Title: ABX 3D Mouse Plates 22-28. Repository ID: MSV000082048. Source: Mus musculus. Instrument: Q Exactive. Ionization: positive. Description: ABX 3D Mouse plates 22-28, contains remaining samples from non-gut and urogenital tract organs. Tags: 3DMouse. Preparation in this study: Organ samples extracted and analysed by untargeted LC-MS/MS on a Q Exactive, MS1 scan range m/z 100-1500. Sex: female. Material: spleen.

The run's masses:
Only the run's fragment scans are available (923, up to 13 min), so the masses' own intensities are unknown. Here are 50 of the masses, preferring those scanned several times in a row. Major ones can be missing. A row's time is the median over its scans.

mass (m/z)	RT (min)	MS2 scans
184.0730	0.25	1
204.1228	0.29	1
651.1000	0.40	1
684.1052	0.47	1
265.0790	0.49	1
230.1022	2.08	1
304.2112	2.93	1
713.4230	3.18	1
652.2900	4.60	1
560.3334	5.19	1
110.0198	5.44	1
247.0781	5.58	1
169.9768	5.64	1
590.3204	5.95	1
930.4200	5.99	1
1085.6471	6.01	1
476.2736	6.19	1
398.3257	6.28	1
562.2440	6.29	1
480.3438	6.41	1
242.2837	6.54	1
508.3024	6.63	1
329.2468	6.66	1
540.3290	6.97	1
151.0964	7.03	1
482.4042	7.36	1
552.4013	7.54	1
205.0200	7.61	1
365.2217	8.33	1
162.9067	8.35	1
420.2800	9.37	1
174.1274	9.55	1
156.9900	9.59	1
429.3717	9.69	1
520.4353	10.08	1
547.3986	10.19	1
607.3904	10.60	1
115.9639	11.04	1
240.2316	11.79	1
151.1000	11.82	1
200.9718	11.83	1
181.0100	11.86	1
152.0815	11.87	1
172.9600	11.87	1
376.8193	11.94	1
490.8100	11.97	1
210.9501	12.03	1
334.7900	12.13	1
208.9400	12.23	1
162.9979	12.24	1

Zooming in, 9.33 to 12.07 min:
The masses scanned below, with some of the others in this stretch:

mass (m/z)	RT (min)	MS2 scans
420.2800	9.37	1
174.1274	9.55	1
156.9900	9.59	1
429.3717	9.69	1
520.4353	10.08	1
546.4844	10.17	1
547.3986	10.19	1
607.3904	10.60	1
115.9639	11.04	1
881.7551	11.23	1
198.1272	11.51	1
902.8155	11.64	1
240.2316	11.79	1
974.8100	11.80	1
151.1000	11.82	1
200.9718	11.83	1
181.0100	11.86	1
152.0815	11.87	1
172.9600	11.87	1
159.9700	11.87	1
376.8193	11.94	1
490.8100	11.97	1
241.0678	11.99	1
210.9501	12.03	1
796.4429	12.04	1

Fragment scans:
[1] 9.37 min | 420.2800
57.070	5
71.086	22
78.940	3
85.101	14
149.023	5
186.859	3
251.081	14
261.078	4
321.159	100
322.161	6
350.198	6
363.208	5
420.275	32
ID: Fragments with one fitting formula: 85.101 C6H13+, 71.086 C5H11+, 57.070 C4H9+.

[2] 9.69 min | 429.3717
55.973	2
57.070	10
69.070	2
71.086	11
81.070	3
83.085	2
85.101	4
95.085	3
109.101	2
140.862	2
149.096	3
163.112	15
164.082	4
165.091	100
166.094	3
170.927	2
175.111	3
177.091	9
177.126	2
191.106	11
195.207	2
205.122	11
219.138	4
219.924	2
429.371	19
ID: Composition C29H49O2+; not identified further.
Peak assignments:
  57.070 C4H9+
  71.086 C5H11+
  163.112 C11H15O+
  165.091 C10H13O2+
  177.091 C11H13O2+
  191.106 C12H15O2+
  205.122 C13H17O2+
  219.138 C14H19O2+
  429.371 C29H49O2+ (precursor)
Chance of each structure:
  Cc1c(C)c2c(c(C)c1O)C=CC(C)(CCCC(C)CCCC(C)CCCC(C)C)O2 as [M+H]+, p=12%
  Tocopherylquinone, CC1=C(C)C(=O)C(CCC(C)(O)CCCC(C)CCCC(C)CCCC(C)C)=C(C)C1=O as [M+H-H2O]+, p=9%
  Cc1c(C)c2c(c(C)c1O)CCC(C)(CCCC(C)CCCC(C)CCCC(C)(C)O)O2 as [M+H-H2O]+, p=4%
  13-hydroxy-alpha-tocopherol, Cc1c(C)c2c(c(C)c1O)CCC(C)(CCCC(C)CCCC(C)CCCC(C)CO)O2 as [M+H-H2O]+, p=3%
  none of these, p=72%

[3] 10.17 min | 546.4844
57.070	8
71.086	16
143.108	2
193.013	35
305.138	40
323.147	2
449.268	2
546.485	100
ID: Fragments with one fitting formula: 71.086 C5H11+, 57.070 C4H9+.

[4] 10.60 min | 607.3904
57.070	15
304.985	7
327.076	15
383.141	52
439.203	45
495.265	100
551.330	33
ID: C38H56O4P+; most likely C38H55O4P as [M+H]+. No structure assigned. Class: Organic phosphoric acids and derivatives.
Peak assignments:
  57.070 C4H9+
  383.141 C22H24O4P+
  439.203 C26H32O4P+
  495.265 C30H40O4P+
  551.330 C34H48O4P+ (C4H8 lost)
Chance of each structure for C38H55O4P [M+H]+:
  CC(C)(C)c1ccc(OP(=O)(Oc2ccc(C(C)(C)C)cc2C(C)(C)C)Oc2ccc(C(C)(C)C)cc2C(C)(C)C)cc1 (in silico), p=15%
  (2-tert-butylphenyl) bis(2,4-ditert-butylphenyl) phosphate, CC(C)(C)c1ccc(OP(=O)(Oc2ccccc2C(C)(C)C)Oc2ccc(C(C)(C)C)cc2C(C)(C)C)c(C(C)(C)C)c1, p=14%
  none of these, p=71%

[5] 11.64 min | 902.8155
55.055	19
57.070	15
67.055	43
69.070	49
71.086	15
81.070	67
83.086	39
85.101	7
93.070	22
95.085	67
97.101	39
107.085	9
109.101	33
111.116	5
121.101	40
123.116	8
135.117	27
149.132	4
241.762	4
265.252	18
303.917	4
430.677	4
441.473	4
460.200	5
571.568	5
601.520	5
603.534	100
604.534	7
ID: triacylglycerol; TG 54:3; C57H104O6; [M+NH4]+.
Peak assignments:
  55.055 C4H7+
  57.070 C4H9+
  67.055 C5H7+
  69.070 C5H9+
  71.086 C5H11+
  81.070 C6H9+
  83.086 C6H11+
  85.101 C6H13+
  93.070 C7H9+
  95.085 C7H11+
  97.101 C7H13+
  107.085 C8H11+
  109.101 C8H13+
  111.116 C8H15+
  121.101 C9H13+
  123.116 C9H15+
  135.117 C10H15+
  149.132 C11H17+
  265.252 C18H33O+
  601.520 C39H69O4+
  603.534 C39H71O4+

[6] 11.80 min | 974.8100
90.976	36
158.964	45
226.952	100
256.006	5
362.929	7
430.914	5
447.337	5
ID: Likely salt cluster ion.

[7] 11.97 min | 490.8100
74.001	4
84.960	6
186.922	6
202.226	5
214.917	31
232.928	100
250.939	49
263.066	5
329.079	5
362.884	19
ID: Likely inorganic or metal-containing ion.

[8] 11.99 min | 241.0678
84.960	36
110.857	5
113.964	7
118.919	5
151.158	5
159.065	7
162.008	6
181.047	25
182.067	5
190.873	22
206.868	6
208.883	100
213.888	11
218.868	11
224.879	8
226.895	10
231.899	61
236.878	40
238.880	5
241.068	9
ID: Composition C9H14NaO6+; not identified further. Some main peaks are unassigned, so the spectrum may be mixed.

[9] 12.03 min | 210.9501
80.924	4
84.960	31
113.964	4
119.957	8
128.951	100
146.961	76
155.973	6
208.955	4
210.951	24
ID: Likely inorganic or metal-containing ion.

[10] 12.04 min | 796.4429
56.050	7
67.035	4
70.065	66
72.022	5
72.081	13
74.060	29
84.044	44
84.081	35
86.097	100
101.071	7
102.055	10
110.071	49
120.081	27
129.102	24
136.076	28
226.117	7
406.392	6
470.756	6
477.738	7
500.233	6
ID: Fragments with one fitting formula: 136.076 C8H10NO+, 129.102 C6H13N2O+, 120.081 C8H10N+, 110.071 C5H8N3+, 102.055 C4H8NO2+, 101.071 C4H9N2O+, 86.097 C5H12N+, 84.081 C5H10N+, 84.044 C4H6NO+, 74.060 C3H8NO+, 72.081 C4H10N+, 70.065 C4H8N+, 56.050 C3H6N+.

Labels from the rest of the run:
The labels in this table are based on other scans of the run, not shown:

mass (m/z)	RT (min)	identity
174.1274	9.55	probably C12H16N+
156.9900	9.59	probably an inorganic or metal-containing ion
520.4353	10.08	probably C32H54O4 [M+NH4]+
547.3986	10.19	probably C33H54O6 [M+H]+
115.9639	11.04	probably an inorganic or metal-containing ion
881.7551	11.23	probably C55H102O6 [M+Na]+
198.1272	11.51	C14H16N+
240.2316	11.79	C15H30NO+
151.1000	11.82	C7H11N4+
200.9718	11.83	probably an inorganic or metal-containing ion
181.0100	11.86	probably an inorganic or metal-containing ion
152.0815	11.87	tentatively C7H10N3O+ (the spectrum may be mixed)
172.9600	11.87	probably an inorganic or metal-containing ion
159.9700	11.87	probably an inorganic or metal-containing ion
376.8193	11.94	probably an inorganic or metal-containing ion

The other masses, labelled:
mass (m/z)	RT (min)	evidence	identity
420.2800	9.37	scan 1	not assigned
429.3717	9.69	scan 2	C29H49O2+
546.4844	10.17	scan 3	not assigned
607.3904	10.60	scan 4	probably C38H55O4P [M+H]+
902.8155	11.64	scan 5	TG 54:3, C57H104O6 [M+NH4]+
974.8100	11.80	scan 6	probably a salt cluster ion
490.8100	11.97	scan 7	probably an inorganic or metal-containing ion
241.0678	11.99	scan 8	probably C9H14NaO6+ (the spectrum may be mixed)
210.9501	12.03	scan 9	probably an inorganic or metal-containing ion
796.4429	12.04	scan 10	not assigned